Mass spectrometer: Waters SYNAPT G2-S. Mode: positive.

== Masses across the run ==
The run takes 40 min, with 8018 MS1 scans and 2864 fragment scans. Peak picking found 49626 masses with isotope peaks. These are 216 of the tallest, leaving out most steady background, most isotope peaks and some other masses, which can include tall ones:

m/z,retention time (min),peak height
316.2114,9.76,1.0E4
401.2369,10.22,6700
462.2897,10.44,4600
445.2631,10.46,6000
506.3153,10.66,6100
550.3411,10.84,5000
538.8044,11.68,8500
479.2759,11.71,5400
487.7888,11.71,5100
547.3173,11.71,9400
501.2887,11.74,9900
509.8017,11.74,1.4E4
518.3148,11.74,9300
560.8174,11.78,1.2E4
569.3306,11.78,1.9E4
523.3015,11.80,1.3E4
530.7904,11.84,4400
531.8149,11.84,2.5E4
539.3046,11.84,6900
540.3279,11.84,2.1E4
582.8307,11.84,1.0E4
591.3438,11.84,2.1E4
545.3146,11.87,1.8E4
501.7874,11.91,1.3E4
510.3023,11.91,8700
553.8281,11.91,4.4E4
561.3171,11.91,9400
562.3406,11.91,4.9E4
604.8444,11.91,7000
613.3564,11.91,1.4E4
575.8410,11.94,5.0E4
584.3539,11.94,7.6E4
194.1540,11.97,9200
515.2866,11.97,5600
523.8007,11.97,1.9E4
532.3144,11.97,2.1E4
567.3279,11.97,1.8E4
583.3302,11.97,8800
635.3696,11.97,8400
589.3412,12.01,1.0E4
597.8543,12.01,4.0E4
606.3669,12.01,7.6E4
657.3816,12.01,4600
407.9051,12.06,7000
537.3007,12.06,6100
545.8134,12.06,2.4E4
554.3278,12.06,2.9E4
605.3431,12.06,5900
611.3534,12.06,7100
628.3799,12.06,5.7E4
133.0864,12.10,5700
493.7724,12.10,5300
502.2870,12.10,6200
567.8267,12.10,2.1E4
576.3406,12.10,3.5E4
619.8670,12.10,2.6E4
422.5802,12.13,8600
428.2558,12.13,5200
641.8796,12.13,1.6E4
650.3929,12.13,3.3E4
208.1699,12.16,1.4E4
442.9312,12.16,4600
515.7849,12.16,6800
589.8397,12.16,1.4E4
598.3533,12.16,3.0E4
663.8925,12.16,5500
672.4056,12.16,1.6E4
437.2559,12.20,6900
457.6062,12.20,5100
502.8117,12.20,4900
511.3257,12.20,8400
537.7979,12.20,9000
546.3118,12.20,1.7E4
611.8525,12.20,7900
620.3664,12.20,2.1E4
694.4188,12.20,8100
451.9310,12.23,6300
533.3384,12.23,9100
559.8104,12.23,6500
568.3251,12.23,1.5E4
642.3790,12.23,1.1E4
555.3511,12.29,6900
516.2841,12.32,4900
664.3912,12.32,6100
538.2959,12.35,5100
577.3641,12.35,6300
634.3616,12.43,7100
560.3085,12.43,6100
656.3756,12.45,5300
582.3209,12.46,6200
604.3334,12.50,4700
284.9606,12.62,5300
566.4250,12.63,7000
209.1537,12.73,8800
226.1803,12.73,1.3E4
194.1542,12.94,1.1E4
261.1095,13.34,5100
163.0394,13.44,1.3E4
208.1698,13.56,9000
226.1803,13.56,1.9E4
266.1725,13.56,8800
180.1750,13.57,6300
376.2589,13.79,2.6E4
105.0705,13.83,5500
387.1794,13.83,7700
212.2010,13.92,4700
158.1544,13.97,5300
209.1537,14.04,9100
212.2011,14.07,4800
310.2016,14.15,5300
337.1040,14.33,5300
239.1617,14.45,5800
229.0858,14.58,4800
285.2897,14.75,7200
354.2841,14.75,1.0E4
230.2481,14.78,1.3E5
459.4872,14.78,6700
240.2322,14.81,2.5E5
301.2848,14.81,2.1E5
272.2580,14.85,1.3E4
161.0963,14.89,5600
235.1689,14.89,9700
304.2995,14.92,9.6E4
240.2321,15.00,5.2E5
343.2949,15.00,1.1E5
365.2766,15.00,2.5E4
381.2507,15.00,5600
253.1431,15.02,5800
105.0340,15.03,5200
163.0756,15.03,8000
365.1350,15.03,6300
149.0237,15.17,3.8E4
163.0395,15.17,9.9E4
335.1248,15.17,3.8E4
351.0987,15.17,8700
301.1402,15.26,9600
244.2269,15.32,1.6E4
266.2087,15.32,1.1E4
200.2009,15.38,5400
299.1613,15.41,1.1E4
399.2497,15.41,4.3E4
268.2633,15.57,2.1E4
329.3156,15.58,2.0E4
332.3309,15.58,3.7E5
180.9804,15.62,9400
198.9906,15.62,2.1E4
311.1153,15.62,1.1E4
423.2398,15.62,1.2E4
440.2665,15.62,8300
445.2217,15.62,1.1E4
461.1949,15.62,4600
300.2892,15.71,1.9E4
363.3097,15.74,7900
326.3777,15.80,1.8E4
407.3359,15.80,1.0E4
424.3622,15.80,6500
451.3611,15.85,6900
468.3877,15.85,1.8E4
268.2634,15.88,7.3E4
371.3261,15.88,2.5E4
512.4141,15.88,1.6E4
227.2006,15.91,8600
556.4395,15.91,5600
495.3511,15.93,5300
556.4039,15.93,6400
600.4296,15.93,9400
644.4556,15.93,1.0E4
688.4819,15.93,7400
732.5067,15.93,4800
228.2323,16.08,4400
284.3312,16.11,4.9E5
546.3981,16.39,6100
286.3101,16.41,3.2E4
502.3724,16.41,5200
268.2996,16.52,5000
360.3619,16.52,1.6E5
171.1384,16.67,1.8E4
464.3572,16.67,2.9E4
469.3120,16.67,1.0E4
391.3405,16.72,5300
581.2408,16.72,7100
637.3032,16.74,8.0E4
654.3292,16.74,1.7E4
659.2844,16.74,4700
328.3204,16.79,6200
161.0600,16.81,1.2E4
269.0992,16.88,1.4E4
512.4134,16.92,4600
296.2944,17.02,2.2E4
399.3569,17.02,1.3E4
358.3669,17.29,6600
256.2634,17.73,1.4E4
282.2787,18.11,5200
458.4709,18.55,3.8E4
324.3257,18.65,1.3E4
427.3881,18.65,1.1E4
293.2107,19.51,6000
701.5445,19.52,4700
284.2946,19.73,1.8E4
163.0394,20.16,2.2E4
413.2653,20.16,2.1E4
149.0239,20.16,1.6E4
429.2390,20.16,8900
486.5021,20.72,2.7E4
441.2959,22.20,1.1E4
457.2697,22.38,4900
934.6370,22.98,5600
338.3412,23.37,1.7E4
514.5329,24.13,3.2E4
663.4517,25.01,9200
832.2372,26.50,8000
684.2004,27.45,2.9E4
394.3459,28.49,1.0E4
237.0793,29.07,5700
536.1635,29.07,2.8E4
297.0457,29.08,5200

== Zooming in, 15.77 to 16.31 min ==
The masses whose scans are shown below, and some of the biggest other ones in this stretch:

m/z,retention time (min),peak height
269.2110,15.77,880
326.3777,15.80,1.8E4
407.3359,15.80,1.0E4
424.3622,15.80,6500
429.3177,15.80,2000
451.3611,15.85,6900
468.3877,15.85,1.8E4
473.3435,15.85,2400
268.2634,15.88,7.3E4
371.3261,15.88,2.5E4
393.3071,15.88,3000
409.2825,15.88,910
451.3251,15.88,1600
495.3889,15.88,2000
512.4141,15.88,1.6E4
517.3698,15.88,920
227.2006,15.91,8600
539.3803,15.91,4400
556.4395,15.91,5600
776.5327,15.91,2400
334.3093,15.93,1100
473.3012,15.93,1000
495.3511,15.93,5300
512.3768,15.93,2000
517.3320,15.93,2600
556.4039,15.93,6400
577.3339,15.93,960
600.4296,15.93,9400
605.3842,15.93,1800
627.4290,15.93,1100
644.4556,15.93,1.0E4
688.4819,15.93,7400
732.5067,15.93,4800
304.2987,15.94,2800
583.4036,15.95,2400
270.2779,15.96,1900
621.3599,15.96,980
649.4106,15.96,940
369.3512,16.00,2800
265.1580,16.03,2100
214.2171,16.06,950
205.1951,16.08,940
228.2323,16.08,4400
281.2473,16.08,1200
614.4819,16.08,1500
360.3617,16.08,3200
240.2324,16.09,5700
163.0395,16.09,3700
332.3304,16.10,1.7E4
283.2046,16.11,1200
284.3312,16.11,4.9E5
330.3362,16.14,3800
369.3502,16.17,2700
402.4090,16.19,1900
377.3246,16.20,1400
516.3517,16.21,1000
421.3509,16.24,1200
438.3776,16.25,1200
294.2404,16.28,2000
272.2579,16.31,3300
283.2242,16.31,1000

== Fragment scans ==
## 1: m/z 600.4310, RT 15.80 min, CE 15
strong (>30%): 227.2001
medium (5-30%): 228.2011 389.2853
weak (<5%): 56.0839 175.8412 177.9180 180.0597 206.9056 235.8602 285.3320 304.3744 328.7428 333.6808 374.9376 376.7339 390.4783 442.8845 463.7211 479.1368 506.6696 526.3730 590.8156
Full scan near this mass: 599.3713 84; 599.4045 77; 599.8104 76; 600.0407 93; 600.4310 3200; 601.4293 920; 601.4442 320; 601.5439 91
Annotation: Likely formula C29H58O11 ([M+NH4]+, ion C29H62NO11+). A better scan would help confirm this.
Chance of each structure for C29H58O11 [M+NH4]+:
CCCCCCCCCCCC(=O)OCCOCCOCCOCCOCC(O)COCCOCCOCCO (in silico) (4%)
CCCCCCCCCCCC(=O)OCCOCC(O)COCCOCCOCCOCCOCCOCCO (in silico) (4%)
CCCCCCCCCCCC(=O)OCCOCCOCCOCCOCCOCCOCCOCC(O)CO (in silico) (3%)
something else (89%)

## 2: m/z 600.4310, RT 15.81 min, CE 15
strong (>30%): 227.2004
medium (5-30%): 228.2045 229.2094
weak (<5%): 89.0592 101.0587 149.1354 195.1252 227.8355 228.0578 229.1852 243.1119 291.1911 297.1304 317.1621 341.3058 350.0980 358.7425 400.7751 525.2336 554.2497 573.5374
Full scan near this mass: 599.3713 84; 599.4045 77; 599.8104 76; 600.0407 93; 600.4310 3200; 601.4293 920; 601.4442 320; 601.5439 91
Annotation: Likely formula C29H58O11 ([M+NH4]+, ion C29H62NO11+).
Chance of each structure for C29H58O11 [M+NH4]+:
CCCCCCCCCCCC(=O)OCCOCCOCCOCCOCC(O)COCCOCCOCCO (in silico) (5%)
CCCCCCCCCCCC(=O)OCCOCC(O)COCCOCCOCCOCCOCCOCCO (in silico) (4%)
CCCCCCCCCCCC(=O)OCCOCCOCCOCCOCCOCCOCCOCC(O)CO (in silico) (3%)
CCCCCCCCCCCC(=O)OCCOCCOCCOCC(O)COCCOCCOCCOCCO (in silico) (3%)
something else (85%)

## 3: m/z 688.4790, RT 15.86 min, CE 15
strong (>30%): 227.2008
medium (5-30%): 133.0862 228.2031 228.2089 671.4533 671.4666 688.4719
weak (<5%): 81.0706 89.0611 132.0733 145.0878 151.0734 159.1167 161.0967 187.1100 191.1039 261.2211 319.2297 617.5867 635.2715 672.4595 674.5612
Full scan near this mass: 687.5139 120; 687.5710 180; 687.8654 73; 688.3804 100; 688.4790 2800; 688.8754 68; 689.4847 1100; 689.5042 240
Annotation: Tentative formulas, best first: C40H66NO8+ 0.33. Losses from the precursor: NH3 to 671.4533.

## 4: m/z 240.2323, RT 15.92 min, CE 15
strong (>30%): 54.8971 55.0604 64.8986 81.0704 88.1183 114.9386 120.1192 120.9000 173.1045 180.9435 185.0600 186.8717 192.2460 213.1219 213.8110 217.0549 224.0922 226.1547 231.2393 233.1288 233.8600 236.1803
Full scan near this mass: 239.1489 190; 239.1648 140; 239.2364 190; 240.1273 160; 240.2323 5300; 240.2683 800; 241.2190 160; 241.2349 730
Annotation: Ion formula C15H30NO+; adduct and structure open. Possibly formed in the source. Some main peaks are unassigned, so the spectrum may be mixed.

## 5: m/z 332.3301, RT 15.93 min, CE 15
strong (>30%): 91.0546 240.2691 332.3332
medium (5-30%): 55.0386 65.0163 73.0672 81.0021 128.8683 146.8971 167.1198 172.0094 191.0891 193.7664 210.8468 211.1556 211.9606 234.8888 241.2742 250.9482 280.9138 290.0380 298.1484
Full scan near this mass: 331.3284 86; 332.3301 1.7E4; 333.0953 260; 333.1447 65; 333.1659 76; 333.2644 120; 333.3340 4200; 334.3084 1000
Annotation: Assigned product ions: 240.2691 C16H34N+, 91.0546 C7H7+. [M]+ of C23H42N; a weak lead is Benzyl-dimethyl-tetradecylammonium, CCCCCCCCCCCCCC[N+](C)(C)Cc1ccccc1 or something close to it.

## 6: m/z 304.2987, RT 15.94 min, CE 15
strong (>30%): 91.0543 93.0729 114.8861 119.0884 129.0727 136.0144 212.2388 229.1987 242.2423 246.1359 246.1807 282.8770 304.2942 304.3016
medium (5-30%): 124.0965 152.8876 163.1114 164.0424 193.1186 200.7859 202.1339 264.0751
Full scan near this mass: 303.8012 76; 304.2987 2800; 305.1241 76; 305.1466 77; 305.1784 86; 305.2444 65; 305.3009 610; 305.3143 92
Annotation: Fragment formulas: 212.2388 C14H30N+, 91.0543 C7H7+. [M]+ of C21H38N; a weak lead is Benzododecinium, CCCCCCCCCCCC[N+](C)(C)Cc1ccccc1 or something close to it. Some main peaks are unassigned, so the spectrum may be mixed.

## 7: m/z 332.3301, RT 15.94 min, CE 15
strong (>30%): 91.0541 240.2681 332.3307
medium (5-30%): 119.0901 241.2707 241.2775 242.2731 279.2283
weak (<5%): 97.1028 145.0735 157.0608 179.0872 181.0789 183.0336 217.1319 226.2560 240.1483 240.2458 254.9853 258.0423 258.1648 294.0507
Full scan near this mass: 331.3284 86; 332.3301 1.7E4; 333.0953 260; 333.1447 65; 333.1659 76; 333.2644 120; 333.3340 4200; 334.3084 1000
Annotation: [M]+ of C23H42N; a weak lead is Benzyl-dimethyl-tetradecylammonium, CCCCCCCCCCCCCC[N+](C)(C)Cc1ccccc1 or something close to it. A better scan would help confirm this.

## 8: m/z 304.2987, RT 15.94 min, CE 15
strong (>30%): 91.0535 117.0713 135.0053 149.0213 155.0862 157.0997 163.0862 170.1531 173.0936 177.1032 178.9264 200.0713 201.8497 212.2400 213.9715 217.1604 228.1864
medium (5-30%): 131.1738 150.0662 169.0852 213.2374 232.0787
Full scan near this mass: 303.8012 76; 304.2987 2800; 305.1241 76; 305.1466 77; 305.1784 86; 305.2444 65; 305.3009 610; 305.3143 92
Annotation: Best ion formula, uncertain: C21H38N+. Some main peaks are unassigned, so the spectrum may be mixed.

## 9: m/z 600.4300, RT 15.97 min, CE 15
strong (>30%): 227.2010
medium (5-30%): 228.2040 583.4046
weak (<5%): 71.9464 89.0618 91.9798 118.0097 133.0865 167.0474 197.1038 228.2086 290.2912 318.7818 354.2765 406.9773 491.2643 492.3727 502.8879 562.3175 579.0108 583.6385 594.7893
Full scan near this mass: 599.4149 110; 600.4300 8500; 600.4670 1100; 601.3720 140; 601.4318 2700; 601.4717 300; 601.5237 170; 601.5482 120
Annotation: Likely formula C29H58O11 ([M+NH4]+, ion C29H62NO11+). A better scan would help confirm this.
Chance of each structure for C29H58O11 [M+NH4]+:
CCCCCCCCCCCC(=O)OCCOCCOCCOCCOCC(O)COCCOCCOCCO (in silico) (4%)
CCCCCCCCCCCC(=O)OCCOCC(O)COCCOCCOCCOCCOCCOCCO (in silico) (4%)
CCCCCCCCCCCC(=O)OCCOCCOCCOCCOCCOCCOCCOCC(O)CO (in silico) (3%)
something else (89%)

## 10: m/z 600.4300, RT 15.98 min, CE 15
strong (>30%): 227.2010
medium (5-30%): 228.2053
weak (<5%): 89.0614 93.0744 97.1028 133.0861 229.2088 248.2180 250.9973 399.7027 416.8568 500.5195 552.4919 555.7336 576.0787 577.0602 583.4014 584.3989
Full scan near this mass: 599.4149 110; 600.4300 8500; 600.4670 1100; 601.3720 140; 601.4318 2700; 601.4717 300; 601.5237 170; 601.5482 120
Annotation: Fragments: 583.4014 C29H59O11+, 227.2010 C14H27O2+. Likely formula C29H58O11 ([M+NH4]+, ion C29H62NO11+).
Chance of each structure for C29H58O11 [M+NH4]+:
CCCCCCCCCCCC(=O)OCCOCCOCCOCCOCC(O)COCCOCCOCCO (in silico) (5%)
CCCCCCCCCCCC(=O)OCCOCC(O)COCCOCCOCCOCCOCCOCCO (in silico) (4%)
CCCCCCCCCCCC(=O)OCCOCCOCCOCCOCCOCCOCCOCC(O)CO (in silico) (3%)
CCCCCCCCCCCC(=O)OCCOCCOCCOCC(O)COCCOCCOCCOCCO (in silico) (3%)
something else (85%)

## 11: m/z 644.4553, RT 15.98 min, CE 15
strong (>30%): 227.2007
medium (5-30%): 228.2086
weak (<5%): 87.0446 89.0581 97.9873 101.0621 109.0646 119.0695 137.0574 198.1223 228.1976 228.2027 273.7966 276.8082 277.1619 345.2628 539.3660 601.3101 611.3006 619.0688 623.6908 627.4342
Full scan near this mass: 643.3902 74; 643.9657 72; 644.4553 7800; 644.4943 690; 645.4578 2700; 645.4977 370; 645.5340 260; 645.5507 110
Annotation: Tentative formulas, best first: C31H66NO12+ 0.24.

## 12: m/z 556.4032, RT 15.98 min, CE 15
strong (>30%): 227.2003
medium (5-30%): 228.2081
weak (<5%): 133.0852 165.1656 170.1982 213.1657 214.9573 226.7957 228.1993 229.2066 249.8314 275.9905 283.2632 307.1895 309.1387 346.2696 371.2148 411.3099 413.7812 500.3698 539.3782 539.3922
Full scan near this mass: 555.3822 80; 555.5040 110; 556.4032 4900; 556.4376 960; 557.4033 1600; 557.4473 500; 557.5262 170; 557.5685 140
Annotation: Tentative formulas, best first: C26H59N3O7P+ 0.12.

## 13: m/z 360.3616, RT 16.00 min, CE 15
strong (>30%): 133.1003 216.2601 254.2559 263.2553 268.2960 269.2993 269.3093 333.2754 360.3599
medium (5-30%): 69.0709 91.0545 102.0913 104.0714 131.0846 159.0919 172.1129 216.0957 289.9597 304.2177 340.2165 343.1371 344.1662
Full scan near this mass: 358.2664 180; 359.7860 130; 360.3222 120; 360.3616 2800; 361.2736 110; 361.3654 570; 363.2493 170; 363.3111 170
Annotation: Assigned product ions: 268.2960 C18H38N+, 133.1003 C10H13+, 91.0545 C7H7+. [M]+ of C25H46N; a weak lead is Cetalkonium, CCCCCCCCCCCCCCCC[N+](C)(C)Cc1ccccc1 or something close to it. Some main peaks are unassigned, so the spectrum may be mixed.

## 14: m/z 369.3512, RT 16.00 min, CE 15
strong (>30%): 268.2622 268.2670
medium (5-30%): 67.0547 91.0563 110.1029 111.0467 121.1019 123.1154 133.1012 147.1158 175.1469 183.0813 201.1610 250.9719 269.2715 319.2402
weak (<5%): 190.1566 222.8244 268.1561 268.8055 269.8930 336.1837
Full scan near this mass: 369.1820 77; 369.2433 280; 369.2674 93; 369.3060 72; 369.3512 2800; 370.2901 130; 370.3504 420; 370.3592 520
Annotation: Best ion formula, uncertain: C27H45+. This spectrum alone may not be enough to confirm it. Some main peaks are unassigned, so the spectrum may be mixed.

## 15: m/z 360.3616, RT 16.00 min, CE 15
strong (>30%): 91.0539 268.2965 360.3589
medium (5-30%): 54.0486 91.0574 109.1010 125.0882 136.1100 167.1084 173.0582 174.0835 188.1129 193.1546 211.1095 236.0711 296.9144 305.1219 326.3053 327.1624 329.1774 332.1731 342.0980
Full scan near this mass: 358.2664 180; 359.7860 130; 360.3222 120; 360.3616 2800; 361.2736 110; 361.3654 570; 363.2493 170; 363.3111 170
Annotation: Fragment formulas: 268.2965 C18H38N+, 136.1100 C9H14N+, 91.0539 C7H7+. [M]+ of C25H46N; a weak lead is Cetalkonium, CCCCCCCCCCCCCCCC[N+](C)(C)Cc1ccccc1 or something close to it. Some main peaks are unassigned, so the spectrum may be mixed.

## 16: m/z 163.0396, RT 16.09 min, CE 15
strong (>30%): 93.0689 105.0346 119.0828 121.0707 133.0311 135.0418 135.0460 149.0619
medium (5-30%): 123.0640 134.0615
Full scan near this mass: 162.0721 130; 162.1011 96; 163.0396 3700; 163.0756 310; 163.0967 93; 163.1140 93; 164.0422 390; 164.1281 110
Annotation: Peaks explained: 135.0418 C8H7O2+, 105.0346 C7H5O+. Best ion formula, uncertain: C9H7O3+.

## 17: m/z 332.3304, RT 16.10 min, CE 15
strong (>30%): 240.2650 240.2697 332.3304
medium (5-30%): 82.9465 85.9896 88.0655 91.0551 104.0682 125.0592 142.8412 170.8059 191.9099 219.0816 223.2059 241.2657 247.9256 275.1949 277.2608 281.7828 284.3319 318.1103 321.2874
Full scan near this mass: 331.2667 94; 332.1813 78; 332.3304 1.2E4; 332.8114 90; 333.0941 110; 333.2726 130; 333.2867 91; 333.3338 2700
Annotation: Likely Benzyl-dimethyl-tetradecylammonium, CCCCCCCCCCCCCC[N+](C)(C)Cc1ccccc1 or a close isomer (C23H42N, [M]+).
Chance of each structure:
Benzyl-dimethyl-tetradecylammonium, CCCCCCCCCCCCCC[N+](C)(C)Cc1ccccc1 as [M]+ (32%)
N-benzylhexadecan-1-amine, CCCCCCCCCCCCCCCCNCc1ccccc1 as [M+H]+ (8%)
Piptamine(antibiotic), CCCCCCCCCCCCCCCN(C)Cc1ccccc1 as [M+H]+ (6%)
something else (54%)

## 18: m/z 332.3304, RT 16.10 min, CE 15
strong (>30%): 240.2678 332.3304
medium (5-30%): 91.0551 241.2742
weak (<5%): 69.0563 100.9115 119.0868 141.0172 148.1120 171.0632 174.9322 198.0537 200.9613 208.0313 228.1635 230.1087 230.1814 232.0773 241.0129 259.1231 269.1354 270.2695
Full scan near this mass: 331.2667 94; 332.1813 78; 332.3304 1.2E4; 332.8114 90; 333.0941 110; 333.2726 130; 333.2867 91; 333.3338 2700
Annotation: Assigned ions: 240.2678 C16H34N+, 91.0551 C7H7+. Benzyl-dimethyl-tetradecylammonium, CCCCCCCCCCCCCC[N+](C)(C)Cc1ccccc1 or a close isomer (C23H42N, [M]+).
Chance of each structure for C23H42N [M]+:
Benzyl-dimethyl-tetradecylammonium, CCCCCCCCCCCCCC[N+](C)(C)Cc1ccccc1 (46%)
something else (54%)

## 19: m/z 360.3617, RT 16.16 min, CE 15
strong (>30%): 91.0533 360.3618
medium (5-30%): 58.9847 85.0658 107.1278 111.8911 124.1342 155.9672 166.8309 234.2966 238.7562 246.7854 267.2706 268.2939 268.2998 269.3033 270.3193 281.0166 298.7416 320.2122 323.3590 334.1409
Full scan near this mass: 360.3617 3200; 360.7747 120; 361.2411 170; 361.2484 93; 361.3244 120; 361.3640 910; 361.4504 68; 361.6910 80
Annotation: Assigned ions: 268.2998 C18H38N+, 91.0533 C7H7+. [M]+ of C25H46N; a weak lead is Cetalkonium, CCCCCCCCCCCCCCCC[N+](C)(C)Cc1ccccc1 or something close to it. Some main peaks are unassigned, so the spectrum may be mixed.

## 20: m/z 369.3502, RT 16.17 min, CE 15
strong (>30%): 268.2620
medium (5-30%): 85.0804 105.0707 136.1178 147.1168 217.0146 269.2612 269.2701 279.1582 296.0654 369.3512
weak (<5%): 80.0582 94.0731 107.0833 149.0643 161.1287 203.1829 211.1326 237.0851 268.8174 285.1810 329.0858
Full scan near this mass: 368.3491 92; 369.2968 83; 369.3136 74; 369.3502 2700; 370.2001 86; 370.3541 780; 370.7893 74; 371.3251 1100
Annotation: Tentative formulas, best first: C22H45N2O2+ 0.14.

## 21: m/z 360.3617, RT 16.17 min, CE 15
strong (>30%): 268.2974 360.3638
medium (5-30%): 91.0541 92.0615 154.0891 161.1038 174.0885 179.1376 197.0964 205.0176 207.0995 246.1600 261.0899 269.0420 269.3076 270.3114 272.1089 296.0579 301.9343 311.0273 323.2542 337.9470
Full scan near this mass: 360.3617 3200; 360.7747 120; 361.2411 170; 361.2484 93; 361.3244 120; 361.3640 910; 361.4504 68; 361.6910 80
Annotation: Assigned product ions: 270.3114 C18H40N+, 268.2974 C18H38N+, 91.0541 C7H7+. [M]+ of C25H46N; a weak lead is Cetalkonium, CCCCCCCCCCCCCCCC[N+](C)(C)Cc1ccccc1 or something close to it.

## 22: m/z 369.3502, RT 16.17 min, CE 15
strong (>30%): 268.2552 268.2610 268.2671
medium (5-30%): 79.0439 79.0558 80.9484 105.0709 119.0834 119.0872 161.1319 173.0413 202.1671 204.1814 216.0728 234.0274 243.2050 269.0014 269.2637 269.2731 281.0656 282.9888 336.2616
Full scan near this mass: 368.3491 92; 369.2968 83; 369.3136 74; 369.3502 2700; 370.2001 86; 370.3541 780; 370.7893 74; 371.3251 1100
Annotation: Best ion formula, uncertain: C27H45+. This spectrum alone may not be enough to confirm it. Some main peaks are unassigned, so the spectrum may be mixed.

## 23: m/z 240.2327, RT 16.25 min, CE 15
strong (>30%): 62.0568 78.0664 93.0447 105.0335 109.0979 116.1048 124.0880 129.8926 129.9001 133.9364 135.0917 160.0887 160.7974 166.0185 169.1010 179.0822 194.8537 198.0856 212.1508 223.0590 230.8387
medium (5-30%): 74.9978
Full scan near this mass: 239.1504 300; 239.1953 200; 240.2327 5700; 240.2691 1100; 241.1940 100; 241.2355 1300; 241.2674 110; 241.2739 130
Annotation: Not annotated.

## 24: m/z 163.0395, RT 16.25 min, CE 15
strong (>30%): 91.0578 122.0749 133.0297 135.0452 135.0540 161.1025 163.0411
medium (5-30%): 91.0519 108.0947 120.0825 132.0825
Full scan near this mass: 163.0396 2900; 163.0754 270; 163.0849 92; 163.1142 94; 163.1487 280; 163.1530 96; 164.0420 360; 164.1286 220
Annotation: Losses from the precursor: CO to 135.0452, CH2O to 133.0297.

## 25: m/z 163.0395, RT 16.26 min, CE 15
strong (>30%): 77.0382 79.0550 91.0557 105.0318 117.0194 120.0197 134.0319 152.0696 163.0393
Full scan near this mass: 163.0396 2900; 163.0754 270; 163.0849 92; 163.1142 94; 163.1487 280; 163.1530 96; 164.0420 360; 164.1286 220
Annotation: Fragments: 105.0318 C7H5O+, 91.0557 C7H7+, 79.0550 C6H7+, 77.0382 C6H5+. Best ion formula, uncertain: C9H7O3+.
Chance of each structure for C9H6O3 [M+H]+:
3-hydroxycumarine, O=c1oc2ccccc2cc1O (26%)
c1cc2c(o1)COc1ccoc1-2 (4%)
something else (70%)

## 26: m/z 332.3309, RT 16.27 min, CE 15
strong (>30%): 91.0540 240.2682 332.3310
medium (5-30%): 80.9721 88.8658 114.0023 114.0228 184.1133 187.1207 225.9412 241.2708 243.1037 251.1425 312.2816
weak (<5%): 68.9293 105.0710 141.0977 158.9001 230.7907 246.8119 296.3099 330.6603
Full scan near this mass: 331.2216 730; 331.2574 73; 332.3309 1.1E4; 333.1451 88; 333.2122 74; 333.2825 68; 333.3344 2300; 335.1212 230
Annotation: Fragment formulas: 240.2682 C16H34N+, 105.0710 C8H9+, 91.0540 C7H7+. [M]+ of C23H42N; a weak lead is Benzyl-dimethyl-tetradecylammonium, CCCCCCCCCCCCCC[N+](C)(C)Cc1ccccc1 or something close to it.

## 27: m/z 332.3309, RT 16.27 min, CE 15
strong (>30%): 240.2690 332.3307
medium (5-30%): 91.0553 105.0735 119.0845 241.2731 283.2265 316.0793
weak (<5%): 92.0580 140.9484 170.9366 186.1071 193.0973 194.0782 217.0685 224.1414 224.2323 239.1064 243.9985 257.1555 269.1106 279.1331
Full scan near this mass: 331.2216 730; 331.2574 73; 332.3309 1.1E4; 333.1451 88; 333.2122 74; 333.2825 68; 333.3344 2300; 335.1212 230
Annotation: Peaks explained: 240.2690 C16H34N+, 119.0845 C9H11+, 91.0553 C7H7+. Benzyl-dimethyl-tetradecylammonium, CCCCCCCCCCCCCC[N+](C)(C)Cc1ccccc1 or a close isomer (C23H42N, [M]+).
Chance of each structure for C23H42N [M]+:
Benzyl-dimethyl-tetradecylammonium, CCCCCCCCCCCCCC[N+](C)(C)Cc1ccccc1 (44%)
something else (56%)

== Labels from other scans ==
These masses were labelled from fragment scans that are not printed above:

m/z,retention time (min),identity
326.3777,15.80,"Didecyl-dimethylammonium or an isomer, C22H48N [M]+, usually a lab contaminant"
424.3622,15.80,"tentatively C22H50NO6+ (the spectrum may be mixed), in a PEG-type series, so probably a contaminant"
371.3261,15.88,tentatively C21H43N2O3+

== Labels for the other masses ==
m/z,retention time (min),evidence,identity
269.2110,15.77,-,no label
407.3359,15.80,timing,"probably [M+H]+ of the molecule that gives 424.3622 (tentatively C22H46O6), in a PEG-type series, so probably a contaminant"
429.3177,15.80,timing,"probably [M+Na]+ of the molecule that gives 424.3622 (tentatively C22H46O6), in a PEG-type series, so probably a contaminant"
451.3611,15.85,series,"probably an ethoxylated polymer, one of a series with steps of C2H4O"
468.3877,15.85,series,"probably an ethoxylated polymer, one of a series with steps of C2H4O"
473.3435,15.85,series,"probably an ethoxylated polymer, one of a series with steps of C2H4O"
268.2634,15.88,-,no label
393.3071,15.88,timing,probably [M+Na]+ of the molecule that gives 371.3261 (tentatively C21H42N2O3)
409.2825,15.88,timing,probably [M+K]+ of the molecule that gives 371.3261 (tentatively C21H42N2O3)
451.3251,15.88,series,"probably an ethoxylated polymer, one of a series with steps of C2H4O"
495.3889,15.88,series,"probably an ethoxylated polymer, one of a series with steps of C2H4O"
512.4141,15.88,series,"probably an ethoxylated polymer, one of a series with steps of C2H4O"
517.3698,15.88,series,"probably an ethoxylated polymer, one of a series with steps of C2H4O"
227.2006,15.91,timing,"probably an in-source fragment of the molecule that gives 600.4296 (C29H58O11), in a PEG-type series, so probably a contaminant"
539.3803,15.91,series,"probably an ethoxylated polymer, one of a series with steps of C2H4O"
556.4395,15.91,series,"probably an ethoxylated polymer, one of a series with steps of C2H4O"
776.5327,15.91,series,"probably an ethoxylated polymer, one of a series with steps of C2H4O"
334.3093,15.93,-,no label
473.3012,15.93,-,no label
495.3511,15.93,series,"probably an ethoxylated polymer, one of a series with steps of C2H4O"
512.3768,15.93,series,"probably an ethoxylated polymer, one of a series with steps of C2H4O"
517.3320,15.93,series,"probably an ethoxylated polymer, one of a series with steps of C2H4O"
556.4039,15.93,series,"probably an ethoxylated polymer, one of a series with steps of C2H4O"
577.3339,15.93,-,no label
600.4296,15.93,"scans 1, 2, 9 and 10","probably C29H58O11 [M+NH4]+, in a PEG-type series, so probably a contaminant"
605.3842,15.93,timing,"probably [M+Na]+ of the molecule that gives 600.4296 (C29H58O11), in a PEG-type series, so probably a contaminant"
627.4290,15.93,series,"probably an ethoxylated polymer, one of a series with steps of C2H4O"
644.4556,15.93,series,"probably an ethoxylated polymer, one of a series with steps of C2H4O"
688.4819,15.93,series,"probably an ethoxylated polymer, one of a series with steps of C2H4O"
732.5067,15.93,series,"probably an ethoxylated polymer, one of a series with steps of C2H4O"
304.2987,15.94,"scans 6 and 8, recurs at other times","tentatively Benzododecinium or an isomer, C21H38N [M]+ (the spectrum may be mixed), usually a lab contaminant (perhaps background, or a peak's tail)"
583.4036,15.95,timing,"probably [M+H]+ of the molecule that gives 600.4296 (C29H58O11), in a PEG-type series, so probably a contaminant"
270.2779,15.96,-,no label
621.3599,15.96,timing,"probably [M+K]+ of the molecule that gives 600.4296 (C29H58O11), in a PEG-type series, so probably a contaminant"
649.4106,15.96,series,"probably an ethoxylated polymer, one of a series with steps of C2H4O"
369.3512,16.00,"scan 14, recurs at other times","tentatively C27H45+ (the spectrum may be mixed) (perhaps background, or a peak's tail)"
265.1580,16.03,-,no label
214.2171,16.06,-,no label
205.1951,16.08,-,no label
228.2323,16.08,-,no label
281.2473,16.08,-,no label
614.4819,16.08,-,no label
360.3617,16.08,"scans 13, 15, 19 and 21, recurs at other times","tentatively Cetalkonium or an isomer, C25H46N [M]+ (the spectrum may be mixed), usually a lab contaminant (perhaps background, or a peak's tail)"
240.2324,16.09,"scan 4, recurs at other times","probably C15H30NO+ (the spectrum may be mixed) (perhaps background, or a peak's tail)"
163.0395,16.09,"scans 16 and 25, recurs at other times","tentatively C9H7O3+ (perhaps background, or a peak's tail)"
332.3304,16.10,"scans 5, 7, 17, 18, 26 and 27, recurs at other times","likely Benzyl-dimethyl-tetradecylammonium or an isomer, C23H42N [M]+, usually a lab contaminant (perhaps background, or a peak's tail)"
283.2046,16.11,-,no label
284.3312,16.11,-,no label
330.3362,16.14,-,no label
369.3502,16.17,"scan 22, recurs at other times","tentatively C27H45+ (the spectrum may be mixed) (perhaps background, or a peak's tail)"
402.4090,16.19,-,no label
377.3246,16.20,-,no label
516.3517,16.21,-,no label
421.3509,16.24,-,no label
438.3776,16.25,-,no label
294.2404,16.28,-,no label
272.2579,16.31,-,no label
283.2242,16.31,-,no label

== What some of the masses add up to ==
- At 15.80 min, 3 masses probably come from one molecule, C22H46O6, in a PEG-type series, so probably a contaminant: 424.3622 [M+NH4]+, 407.3359 [M+H]+ and 429.3177 [M+Na]+.
- At 15.88 min, 3 masses probably come from one molecule, C21H42N2O3: 371.3261 [M+H]+, 393.3071 [M+Na]+ and 409.2825 [M+K]+.
- At 15.93 min, 5 masses probably come from one molecule, C29H58O11, in a PEG-type series, so probably a contaminant: 600.4296 [M+NH4]+, 583.4036 [M+H]+, 605.3842 [M+Na]+, 621.3599 [M+K]+ and 227.2006 fragment.